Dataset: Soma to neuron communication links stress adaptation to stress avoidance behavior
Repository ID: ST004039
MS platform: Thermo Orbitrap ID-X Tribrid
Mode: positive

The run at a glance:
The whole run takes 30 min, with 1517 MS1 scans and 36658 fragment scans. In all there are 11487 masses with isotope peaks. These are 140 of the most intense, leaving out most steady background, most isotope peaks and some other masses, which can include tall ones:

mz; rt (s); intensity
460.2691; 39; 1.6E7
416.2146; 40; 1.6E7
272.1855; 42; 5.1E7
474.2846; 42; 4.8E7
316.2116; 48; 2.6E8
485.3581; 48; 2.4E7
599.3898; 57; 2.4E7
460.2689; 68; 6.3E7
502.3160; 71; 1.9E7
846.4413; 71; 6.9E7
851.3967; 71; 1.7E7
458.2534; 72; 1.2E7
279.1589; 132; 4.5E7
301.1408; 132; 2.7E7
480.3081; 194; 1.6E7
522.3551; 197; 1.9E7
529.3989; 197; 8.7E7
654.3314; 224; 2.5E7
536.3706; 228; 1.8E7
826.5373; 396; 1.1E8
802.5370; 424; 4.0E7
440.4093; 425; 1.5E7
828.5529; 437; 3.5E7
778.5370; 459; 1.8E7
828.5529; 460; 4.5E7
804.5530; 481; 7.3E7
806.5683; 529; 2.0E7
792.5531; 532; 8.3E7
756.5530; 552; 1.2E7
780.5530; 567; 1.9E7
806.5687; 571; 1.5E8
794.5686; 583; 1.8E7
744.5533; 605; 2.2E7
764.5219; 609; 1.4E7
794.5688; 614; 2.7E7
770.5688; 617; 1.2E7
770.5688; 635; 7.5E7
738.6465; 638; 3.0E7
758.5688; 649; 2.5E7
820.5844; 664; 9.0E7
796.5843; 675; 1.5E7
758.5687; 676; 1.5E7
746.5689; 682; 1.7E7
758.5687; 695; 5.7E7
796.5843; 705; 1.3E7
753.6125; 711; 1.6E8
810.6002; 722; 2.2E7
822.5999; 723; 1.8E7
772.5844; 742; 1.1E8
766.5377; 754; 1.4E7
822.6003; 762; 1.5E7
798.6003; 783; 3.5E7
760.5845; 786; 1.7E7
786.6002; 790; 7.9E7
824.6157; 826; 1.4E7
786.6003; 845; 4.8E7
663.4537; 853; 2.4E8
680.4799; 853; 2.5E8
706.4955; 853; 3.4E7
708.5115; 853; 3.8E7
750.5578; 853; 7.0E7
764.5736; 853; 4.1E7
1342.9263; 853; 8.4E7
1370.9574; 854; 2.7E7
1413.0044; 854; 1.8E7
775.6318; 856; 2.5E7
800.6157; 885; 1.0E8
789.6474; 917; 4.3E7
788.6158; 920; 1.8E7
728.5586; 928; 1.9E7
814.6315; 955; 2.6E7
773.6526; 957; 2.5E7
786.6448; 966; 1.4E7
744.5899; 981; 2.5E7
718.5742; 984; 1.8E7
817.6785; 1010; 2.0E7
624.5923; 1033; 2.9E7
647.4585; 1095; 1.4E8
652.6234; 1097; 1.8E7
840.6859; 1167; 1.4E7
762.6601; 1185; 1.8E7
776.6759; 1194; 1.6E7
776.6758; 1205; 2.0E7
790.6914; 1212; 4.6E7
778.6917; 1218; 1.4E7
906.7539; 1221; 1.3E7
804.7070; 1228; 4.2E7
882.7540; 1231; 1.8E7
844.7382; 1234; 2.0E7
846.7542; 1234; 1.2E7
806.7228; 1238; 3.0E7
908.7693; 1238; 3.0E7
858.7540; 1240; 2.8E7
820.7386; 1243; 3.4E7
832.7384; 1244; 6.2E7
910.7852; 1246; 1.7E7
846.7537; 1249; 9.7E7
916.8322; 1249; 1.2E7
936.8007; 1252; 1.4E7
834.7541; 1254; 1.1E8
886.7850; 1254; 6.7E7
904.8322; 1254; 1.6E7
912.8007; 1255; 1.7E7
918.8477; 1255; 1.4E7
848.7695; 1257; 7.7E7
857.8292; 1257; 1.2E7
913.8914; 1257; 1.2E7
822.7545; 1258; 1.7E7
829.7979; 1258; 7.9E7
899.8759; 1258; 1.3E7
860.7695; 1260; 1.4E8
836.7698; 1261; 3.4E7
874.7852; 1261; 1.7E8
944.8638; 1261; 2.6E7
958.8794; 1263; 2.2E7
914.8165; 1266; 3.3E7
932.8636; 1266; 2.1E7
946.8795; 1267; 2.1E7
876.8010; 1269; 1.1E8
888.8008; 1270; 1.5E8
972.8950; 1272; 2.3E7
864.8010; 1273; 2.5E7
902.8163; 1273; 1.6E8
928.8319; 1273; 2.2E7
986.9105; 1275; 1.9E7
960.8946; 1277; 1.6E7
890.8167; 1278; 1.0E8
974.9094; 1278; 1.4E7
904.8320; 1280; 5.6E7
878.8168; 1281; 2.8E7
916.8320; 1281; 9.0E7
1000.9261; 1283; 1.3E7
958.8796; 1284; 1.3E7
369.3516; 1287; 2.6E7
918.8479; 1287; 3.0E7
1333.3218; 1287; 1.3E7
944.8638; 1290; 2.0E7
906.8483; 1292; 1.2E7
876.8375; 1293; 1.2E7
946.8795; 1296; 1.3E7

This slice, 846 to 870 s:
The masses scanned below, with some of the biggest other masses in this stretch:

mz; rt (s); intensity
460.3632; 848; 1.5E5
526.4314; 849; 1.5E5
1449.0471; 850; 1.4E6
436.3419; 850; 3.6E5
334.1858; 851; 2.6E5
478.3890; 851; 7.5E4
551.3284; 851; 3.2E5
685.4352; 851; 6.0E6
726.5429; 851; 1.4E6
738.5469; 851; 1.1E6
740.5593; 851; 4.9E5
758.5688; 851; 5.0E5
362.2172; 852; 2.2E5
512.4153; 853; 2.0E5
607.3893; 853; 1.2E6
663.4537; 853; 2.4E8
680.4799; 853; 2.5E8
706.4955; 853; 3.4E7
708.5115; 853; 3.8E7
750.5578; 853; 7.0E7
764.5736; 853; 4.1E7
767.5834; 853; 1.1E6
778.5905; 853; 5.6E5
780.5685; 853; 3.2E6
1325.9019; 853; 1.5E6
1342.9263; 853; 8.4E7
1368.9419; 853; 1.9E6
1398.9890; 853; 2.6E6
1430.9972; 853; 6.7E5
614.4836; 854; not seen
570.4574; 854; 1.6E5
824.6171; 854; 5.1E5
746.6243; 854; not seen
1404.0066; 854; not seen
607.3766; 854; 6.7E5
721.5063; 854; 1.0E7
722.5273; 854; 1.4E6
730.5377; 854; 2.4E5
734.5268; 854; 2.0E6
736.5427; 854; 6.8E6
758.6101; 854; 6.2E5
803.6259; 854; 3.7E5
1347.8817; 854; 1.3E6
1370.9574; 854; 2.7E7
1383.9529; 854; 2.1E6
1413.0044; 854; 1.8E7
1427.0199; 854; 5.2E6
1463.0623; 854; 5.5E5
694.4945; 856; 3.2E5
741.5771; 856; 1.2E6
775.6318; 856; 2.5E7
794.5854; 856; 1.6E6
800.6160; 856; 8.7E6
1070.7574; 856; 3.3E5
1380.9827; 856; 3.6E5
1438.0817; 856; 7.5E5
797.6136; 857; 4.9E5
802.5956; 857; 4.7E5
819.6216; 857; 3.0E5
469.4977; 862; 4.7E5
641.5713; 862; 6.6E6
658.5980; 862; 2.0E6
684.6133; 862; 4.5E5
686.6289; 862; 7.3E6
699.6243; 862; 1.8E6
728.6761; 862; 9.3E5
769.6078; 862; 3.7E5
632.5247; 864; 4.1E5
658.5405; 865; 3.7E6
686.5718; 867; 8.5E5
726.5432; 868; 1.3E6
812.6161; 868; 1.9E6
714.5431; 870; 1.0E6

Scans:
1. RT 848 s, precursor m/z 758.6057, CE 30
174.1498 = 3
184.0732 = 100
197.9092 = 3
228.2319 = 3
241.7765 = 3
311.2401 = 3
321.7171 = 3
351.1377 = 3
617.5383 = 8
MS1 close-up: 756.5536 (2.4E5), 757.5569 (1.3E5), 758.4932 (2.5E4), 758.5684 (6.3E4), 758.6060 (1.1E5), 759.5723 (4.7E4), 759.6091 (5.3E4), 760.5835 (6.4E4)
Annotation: Ion formula C43H85NO7P+; adduct and structure open. Estimated probability 0.94. Likely class: Glycerophospholipids.
Fragment ions:
184.0732 = C5H15NO4P+

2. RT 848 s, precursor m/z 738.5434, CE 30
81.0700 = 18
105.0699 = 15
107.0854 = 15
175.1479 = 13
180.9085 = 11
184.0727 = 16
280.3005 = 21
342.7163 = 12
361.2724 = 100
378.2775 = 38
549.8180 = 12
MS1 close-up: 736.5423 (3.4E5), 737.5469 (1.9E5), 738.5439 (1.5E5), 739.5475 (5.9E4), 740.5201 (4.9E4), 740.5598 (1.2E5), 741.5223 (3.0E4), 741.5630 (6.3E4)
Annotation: Ion formula C42H77NO7P+; adduct and structure open. Estimated probability 1.00.
Fragment ions:
81.0700 = C6H9+
105.0699 = C8H9+
107.0854 = C8H11+
175.1479 = C13H19+
184.0727 = C5H15NO4P+
361.2724 = C23H37O3+
378.2775 = C26H36NO+

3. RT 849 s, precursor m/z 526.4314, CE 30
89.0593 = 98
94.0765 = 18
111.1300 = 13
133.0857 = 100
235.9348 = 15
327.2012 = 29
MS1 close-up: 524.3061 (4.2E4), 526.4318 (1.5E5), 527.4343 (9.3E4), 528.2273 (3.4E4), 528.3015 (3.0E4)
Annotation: Ion C27H60NO8+, likely [M+NH4]+ of C27H56O8; structure open. Estimated probability 0.95. Likely class: Organooxygen compounds.
Fragment ions:
327.2012 = C14H31O8+ (C13H29N lost)
Chance of each structure for C27H56O8 [M+NH4]+:
CCCCCCCCCCCCCOCCOCCOCCOCCOCCOCCOCCO (19%)
CCCCCCCCCCCC(C)OCCOCCOCCOCCOCCOCCOCCO (in silico) (10%)
something else (71%)

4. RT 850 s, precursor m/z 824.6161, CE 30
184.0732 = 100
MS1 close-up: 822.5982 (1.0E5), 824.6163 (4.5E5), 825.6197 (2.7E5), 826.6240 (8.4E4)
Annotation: Ion C47H87NO8P+, likely [M+H]+ of C47H86NO8P; structure open. Estimated probability 0.99. Likely class: Glycerophospholipids.
Fragment ions:
184.0732 = C5H15NO4P+

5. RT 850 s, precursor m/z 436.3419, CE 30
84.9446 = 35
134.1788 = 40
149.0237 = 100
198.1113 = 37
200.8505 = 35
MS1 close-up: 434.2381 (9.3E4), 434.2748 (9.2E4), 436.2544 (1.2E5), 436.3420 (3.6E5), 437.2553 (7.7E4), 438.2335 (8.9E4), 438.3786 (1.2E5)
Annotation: Ion formula C26H46NO4+; adduct and structure open. Estimated probability 0.95. Likely class: Benzene and substituted derivatives.
Fragment ions:
149.0237 = C8H5O3+
198.1113 = C10H16NO3+

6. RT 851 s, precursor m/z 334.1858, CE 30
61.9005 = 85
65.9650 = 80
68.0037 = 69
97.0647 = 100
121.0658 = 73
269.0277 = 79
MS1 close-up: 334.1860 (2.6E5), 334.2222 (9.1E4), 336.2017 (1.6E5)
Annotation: Best ion formula, uncertain: C15H28NO7+. This scan alone may not settle the call. Much of the strong signal is not assigned to this ion.

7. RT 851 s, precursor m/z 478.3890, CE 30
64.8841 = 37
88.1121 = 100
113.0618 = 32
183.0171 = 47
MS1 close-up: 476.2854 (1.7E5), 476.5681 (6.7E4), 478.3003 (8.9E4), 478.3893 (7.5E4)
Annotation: Best ion formula, uncertain: C29H52NO4+. Much of the strong signal is not assigned to this ion. The spectrum may be mixed.

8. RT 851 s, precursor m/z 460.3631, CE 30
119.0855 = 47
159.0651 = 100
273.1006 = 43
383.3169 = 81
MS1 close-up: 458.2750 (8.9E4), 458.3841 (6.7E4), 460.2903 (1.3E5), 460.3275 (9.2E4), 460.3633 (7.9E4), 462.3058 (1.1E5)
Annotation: Best ion formula, uncertain: C25H50NO6+. The spectrum may be mixed.
Fragment ions:
119.0855 = C9H11+
159.0651 = C7H11O4+

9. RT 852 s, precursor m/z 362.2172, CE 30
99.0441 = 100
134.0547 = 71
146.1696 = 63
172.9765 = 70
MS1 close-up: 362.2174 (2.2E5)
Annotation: Ion formula C17H32NO7+; adduct and structure open. This scan alone may not settle the call. Much of the strong signal is not assigned to this ion.

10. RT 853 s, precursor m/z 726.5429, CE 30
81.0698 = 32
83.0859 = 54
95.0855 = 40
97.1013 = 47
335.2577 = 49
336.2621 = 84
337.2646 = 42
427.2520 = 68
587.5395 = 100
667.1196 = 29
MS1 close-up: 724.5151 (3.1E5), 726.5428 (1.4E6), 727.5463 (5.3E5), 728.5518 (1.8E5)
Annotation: Ion formula C41H77NO7P+; adduct and structure open. Estimated probability 0.95.
Fragment ions:
81.0698 = C6H9+
83.0859 = C6H11+
95.0855 = C7H11+
97.1013 = C7H13+
335.2577 = C21H35O3+
587.5395 = C39H71O3+ (C2H6NO4P lost)

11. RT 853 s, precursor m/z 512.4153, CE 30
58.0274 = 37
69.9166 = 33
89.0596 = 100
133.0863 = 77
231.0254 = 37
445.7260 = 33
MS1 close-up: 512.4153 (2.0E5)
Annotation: Best ion formula, uncertain: C26H58NO8+. Estimated probability 0.70.
Fragment ions:
89.0596 = C4H9O2+
133.0863 = C6H13O3+
Chance of each structure for C26H54O8 [M+NH4]+:
Dodecylheptaglycol, CCCCCCCCCCCCOCCOCCOCCOCCOCCOCCOCCO (39%)
CCCCCCOCCOCCOCCOCCOCCOCCOCCOCCCCCC (5%)
CCCCCCCOCCOCCOCCOCCOCCOCCOCCOCCCCC (3%)
something else (53%)

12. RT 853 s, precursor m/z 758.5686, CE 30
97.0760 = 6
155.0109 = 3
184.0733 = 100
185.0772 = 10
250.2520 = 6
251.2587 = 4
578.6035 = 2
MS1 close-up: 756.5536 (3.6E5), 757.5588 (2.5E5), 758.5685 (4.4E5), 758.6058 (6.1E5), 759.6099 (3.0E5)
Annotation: Likely the lipid PC 34:2 (C42H80NO8P, [M+H]+). Estimated probability 0.86. The spectrum may be mixed.
Fragment ions:
184.0733 = C5H15NO4P+
250.2520 = C17H32N+

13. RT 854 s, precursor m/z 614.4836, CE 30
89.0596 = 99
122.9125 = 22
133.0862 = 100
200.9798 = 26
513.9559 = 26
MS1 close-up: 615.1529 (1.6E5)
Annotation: Ion C31H68NO10+, likely [M+NH4]+ of C31H64O10; structure open. Estimated probability 0.72.
Fragment ions:
89.0596 = C4H9O2+
133.0862 = C6H13O3+
Chance of each structure for C31H64O10 [M+NH4]+:
CCCCCCCCCCCCCOCCOCCOCCOCCOCCOCCOCCOCCOCCO (25%)
something else (75%)

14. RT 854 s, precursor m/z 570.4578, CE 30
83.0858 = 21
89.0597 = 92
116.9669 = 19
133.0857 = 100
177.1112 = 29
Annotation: Ion C29H64NO9+, likely [M+NH4]+ of C29H60O9; structure open. Estimated probability 0.72. Likely class: Organooxygen compounds.
Fragment ions:
83.0858 = C6H11+
89.0597 = C4H9O2+
133.0857 = C6H13O3+
177.1112 = C8H17O4+
Chance of each structure for C29H60O9 [M+NH4]+:
CCCCCCCCOCCOCCOCCOCCOCCOCCOCCOCCOCCCCC (9%)
CCCCCCCCCCCCCOCCOCCOCCOCCOCCOCCOCCOCCO (8%)
CCCCCCCOCCOCCOCCOCCOCCOCCOCCOCCOCCCCCC (7%)
something else (76%)

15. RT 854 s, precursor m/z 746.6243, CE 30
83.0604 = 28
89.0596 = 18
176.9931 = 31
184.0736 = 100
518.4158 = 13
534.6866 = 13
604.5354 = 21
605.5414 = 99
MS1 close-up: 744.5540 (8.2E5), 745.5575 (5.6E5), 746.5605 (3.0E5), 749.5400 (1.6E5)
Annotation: A weak lead: SM 37:1;O2, C42H85N2O6P, [M+H]+. What was isolated is the M+1 isotope of that ion. Estimated probability 0.54.

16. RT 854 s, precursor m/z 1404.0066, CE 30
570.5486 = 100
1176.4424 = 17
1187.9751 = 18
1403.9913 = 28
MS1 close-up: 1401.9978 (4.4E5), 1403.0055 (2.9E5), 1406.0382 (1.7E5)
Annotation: Best ion formula, uncertain: C72H132N13O14+. What was isolated is the M+1 isotope of that ion.

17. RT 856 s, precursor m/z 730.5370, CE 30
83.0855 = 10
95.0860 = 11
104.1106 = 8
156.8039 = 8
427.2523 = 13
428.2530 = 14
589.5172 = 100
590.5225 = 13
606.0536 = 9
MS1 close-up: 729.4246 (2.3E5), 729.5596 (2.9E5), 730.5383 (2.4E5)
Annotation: Fragments are those of a phosphatidylethanolamine. Mass fits PE 35:2, C40H76NO8P, as [M+H]+. Sum composition; the individual chains are not resolved.
Fragment ions:
83.0855 = C6H11+
95.0860 = C7H11+
589.5172 = C38H69O4+ (C2H8NO4P lost)

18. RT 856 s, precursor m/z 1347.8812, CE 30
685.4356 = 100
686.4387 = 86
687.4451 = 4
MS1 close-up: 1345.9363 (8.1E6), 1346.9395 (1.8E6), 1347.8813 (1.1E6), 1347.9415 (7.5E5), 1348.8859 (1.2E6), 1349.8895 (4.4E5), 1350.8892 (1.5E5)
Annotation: Ion formula C84H126NaO8P2+; adduct and structure open. Another ion of the same compound would help confirm this. Much of the strong signal is not assigned to this ion.

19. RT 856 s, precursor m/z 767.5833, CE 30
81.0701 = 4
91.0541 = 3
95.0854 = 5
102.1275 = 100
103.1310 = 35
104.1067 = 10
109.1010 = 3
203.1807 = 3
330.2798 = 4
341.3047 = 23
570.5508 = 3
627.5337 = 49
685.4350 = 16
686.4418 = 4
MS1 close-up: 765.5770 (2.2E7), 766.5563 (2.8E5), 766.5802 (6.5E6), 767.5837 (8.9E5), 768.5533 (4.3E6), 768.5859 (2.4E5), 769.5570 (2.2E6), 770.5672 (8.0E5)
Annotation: Fragments with one fitting formula: 104.1067 C5H14NO+, 102.1275 C6H16N+.

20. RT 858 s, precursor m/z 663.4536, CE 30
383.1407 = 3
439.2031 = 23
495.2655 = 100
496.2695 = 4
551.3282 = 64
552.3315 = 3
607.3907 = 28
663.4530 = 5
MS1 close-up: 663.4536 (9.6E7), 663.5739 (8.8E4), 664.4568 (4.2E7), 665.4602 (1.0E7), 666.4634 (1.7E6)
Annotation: [M+H]+ of Tris(2,4-di-tert-butylphenyl)phosphate (C42H63O4P); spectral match. CC(C)(C)c1ccc(OP(=O)(Oc2ccc(C(C)(C)C)cc2C(C)(C)C)Oc2ccc(C(C)(C)C)cc2C(C)(C)C)c(C(C)(C)C)c1.
Fragment ions:
383.1407 = C22H24O4P+
439.2031 = C26H32O4P+
495.2655 = C30H40O4P+ (C12H24 lost)
551.3282 = C34H48O4P+ (C8H16 lost)
607.3907 = C38H56O4P+ (C4H8 lost)
663.4530 = C42H64O4P+ precursor

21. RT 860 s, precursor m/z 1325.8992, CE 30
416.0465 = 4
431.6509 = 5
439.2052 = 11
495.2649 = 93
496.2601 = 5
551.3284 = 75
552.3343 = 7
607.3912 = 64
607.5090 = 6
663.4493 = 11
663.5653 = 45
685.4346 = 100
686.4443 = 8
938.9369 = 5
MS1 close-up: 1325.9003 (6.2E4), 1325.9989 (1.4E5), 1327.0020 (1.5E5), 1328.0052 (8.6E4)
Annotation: Elutes with scan 20, and the two masses fit one molecule, C42H63O4P, as [M+H]+ there and [2M+H]+ here. The ion is then C84H127O8P2+.

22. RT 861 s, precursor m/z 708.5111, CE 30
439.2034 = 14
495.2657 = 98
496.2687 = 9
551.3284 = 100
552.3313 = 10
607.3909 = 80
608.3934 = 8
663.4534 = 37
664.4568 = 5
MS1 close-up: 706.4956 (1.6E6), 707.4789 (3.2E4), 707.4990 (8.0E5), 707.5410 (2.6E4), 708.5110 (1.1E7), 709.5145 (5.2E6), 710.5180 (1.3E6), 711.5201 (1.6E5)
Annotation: Precursor loses C2H7N to 663.4534. Formula candidates: C44H71NO4P+, score 0.45.

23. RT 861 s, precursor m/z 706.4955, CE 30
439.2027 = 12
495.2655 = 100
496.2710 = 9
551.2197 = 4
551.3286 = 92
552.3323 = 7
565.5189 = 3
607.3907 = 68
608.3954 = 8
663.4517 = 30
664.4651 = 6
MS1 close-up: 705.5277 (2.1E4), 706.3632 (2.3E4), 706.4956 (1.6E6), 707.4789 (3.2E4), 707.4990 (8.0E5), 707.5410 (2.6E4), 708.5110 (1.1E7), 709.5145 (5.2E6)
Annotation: Formula candidates: C44H69NO4P+, score 0.54. Top candidate: [M+H]+ of C44H68NO4P. Assuming C44H69NO4P+: assigned ions: 663.4517 C42H64O4P+, 607.3907 C38H56O4P+, 551.3286 C34H48O4P+, 495.2655 C30H40O4P+, 439.2027 C26H32O4P+.

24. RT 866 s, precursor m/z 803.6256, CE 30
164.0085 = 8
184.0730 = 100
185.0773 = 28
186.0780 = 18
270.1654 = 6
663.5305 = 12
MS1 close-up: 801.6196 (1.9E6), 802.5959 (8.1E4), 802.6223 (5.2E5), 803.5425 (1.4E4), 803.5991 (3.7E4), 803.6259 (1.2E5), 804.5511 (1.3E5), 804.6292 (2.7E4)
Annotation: A weak lead: PC 36:2, C44H84NO8P, [M+NH4]+. Another ion of the same compound would help confirm this. Estimated probability 0.54.
Fragment ions:
184.0730 = C5H15NO4P+
663.5305 = C37H76O7P+ (C7H12N2O lost)

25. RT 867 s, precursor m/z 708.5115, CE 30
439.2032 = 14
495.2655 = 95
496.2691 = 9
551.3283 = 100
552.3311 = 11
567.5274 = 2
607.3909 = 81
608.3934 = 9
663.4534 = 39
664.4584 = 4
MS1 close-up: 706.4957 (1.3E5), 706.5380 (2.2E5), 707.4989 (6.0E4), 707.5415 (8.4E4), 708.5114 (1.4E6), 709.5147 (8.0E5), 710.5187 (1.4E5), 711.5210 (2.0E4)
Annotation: Precursor loses C2H7N to 663.4534.

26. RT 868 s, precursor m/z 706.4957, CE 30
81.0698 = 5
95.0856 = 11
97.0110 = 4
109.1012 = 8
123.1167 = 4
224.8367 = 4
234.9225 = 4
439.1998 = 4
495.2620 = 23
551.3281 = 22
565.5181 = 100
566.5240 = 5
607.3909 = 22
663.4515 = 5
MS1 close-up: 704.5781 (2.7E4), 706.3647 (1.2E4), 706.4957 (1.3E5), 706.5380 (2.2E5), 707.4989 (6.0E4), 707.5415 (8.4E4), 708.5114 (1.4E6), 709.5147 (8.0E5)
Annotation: Fragments with one fitting formula: 109.1012 C8H13+, 95.0856 C7H11+. The spectrum may be mixed.

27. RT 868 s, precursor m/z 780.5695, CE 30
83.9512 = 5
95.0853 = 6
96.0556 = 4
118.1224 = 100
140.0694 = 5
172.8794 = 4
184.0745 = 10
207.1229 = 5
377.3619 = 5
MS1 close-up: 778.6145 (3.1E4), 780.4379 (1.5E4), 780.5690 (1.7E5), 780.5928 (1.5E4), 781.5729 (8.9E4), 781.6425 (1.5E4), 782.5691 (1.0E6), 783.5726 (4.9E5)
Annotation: Fragments with one fitting formula: 118.1224 C6H16NO+, 95.0853 C7H11+.

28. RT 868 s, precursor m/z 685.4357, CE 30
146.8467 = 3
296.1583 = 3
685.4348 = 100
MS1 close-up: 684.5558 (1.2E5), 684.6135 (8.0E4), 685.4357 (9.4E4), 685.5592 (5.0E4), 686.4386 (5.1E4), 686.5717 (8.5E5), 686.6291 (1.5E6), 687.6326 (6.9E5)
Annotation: Elutes with scan 20, and the two masses fit one molecule, C42H63O4P, as [M+H]+ there and [M+Na]+ here. The ion is then C42H63NaO4P+.

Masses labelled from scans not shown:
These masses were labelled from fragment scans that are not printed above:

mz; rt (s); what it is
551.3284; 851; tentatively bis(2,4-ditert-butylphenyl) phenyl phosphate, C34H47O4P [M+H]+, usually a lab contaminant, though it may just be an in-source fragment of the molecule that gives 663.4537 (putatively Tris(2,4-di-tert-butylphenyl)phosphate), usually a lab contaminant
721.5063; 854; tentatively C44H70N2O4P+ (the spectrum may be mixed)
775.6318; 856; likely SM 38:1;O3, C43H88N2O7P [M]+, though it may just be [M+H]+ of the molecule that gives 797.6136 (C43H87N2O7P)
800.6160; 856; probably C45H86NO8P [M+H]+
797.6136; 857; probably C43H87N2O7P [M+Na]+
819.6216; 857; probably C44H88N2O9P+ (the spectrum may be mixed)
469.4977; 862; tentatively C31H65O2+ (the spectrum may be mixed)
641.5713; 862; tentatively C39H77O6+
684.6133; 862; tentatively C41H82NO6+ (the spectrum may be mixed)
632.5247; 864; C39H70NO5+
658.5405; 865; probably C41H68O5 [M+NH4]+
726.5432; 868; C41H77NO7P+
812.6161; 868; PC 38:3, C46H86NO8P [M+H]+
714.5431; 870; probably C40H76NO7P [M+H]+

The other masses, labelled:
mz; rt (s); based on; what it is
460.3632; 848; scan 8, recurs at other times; tentatively C25H50NO6+ (the spectrum may be mixed) (perhaps background, or a peak's tail)
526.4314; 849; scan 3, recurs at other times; probably C27H56O8 [M+NH4]+ (perhaps background, or a peak's tail)
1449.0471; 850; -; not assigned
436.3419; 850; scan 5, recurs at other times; C26H46NO4+ (perhaps background, or a peak's tail)
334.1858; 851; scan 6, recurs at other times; tentatively C15H28NO7+ (the spectrum may be mixed) (perhaps background, or a peak's tail)
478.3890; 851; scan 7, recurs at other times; tentatively C29H52NO4+ (the spectrum may be mixed) (perhaps background, or a peak's tail)
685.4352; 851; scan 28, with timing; probably [M+Na]+ of the molecule that gives 663.4537 (putatively Tris(2,4-di-tert-butylphenyl)phosphate), usually a lab contaminant
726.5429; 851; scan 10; C41H77NO7P+
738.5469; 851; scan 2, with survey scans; probably an isotope peak of 736.5427, and not the ion that its scan alone suggests
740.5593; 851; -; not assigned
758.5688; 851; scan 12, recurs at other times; likely PC 34:2, C42H80NO8P [M+H]+ (the spectrum may be mixed) (perhaps background, or a peak's tail)
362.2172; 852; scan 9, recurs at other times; probably C17H32NO7+ (the spectrum may be mixed) (perhaps background, or a peak's tail)
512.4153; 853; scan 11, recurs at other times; tentatively C26H58NO8+ (perhaps background, or a peak's tail)
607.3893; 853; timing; probably an in-source fragment of the molecule that gives 663.4537 (putatively Tris(2,4-di-tert-butylphenyl)phosphate), usually a lab contaminant
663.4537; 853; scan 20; putatively Tris(2,4-di-tert-butylphenyl)phosphate, C42H63O4P [M+H]+, usually a lab contaminant
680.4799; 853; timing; probably [M+NH4]+ of the molecule that gives 663.4537 (putatively Tris(2,4-di-tert-butylphenyl)phosphate), usually a lab contaminant
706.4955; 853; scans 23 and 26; not assigned
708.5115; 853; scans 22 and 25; not assigned
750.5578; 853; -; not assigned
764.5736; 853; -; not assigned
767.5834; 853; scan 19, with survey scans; probably an isotope peak of 764.5736
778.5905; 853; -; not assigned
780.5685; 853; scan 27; not assigned
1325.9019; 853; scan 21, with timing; probably [2M+H]+ of the molecule that gives 663.4537 (putatively Tris(2,4-di-tert-butylphenyl)phosphate), usually a lab contaminant
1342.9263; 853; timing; probably [2M+NH4]+ of the molecule that gives 663.4537 (putatively Tris(2,4-di-tert-butylphenyl)phosphate), usually a lab contaminant
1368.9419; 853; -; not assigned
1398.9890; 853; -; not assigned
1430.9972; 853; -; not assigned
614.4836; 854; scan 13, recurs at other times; probably C31H64O10 [M+NH4]+ (not in the survey scan, so doubtful) (perhaps background, or a peak's tail)
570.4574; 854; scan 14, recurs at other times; probably C29H60O9 [M+NH4]+ (perhaps background, or a peak's tail)
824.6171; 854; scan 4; probably C47H86NO8P [M+H]+
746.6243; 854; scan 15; perhaps an isotope peak of C42H86N2O6P+ (not in the survey scan, so doubtful)
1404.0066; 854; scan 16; perhaps an isotope peak of C72H132N13O14+ (not in the survey scan, so doubtful)
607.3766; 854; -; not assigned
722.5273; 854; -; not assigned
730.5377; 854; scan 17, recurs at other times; PE 35:2, C40H76NO8P [M+H]+ (perhaps background, or a peak's tail)
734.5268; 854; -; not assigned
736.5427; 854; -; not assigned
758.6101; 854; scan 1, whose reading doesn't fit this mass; not assigned
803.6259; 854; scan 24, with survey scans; probably an isotope peak of 800.6160, and not the ion that its scan alone suggests
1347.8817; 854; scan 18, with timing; probably [2M+Na]+ of the molecule that gives 663.4537 (putatively Tris(2,4-di-tert-butylphenyl)phosphate), usually a lab contaminant
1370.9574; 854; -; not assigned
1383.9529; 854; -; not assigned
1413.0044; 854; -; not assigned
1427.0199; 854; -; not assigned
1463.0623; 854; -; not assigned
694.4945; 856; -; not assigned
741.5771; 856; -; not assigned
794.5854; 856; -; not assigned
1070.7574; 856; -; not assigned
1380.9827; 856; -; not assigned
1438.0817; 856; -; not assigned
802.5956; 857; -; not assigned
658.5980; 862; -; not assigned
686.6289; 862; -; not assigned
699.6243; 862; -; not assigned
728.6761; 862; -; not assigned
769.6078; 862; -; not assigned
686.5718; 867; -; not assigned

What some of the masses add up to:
- At 853 s, 7 masses probably come from one molecule, putatively Tris(2,4-di-tert-butylphenyl)phosphate (C42H63O4P), usually a lab contaminant: 663.4537 [M+H]+, 685.4352 [M+Na]+, 680.4799 [M+NH4]+, 1325.9019 [2M+H]+, 1347.8817 [2M+Na]+, 1342.9263 [2M+NH4]+ and 607.3893 fragment.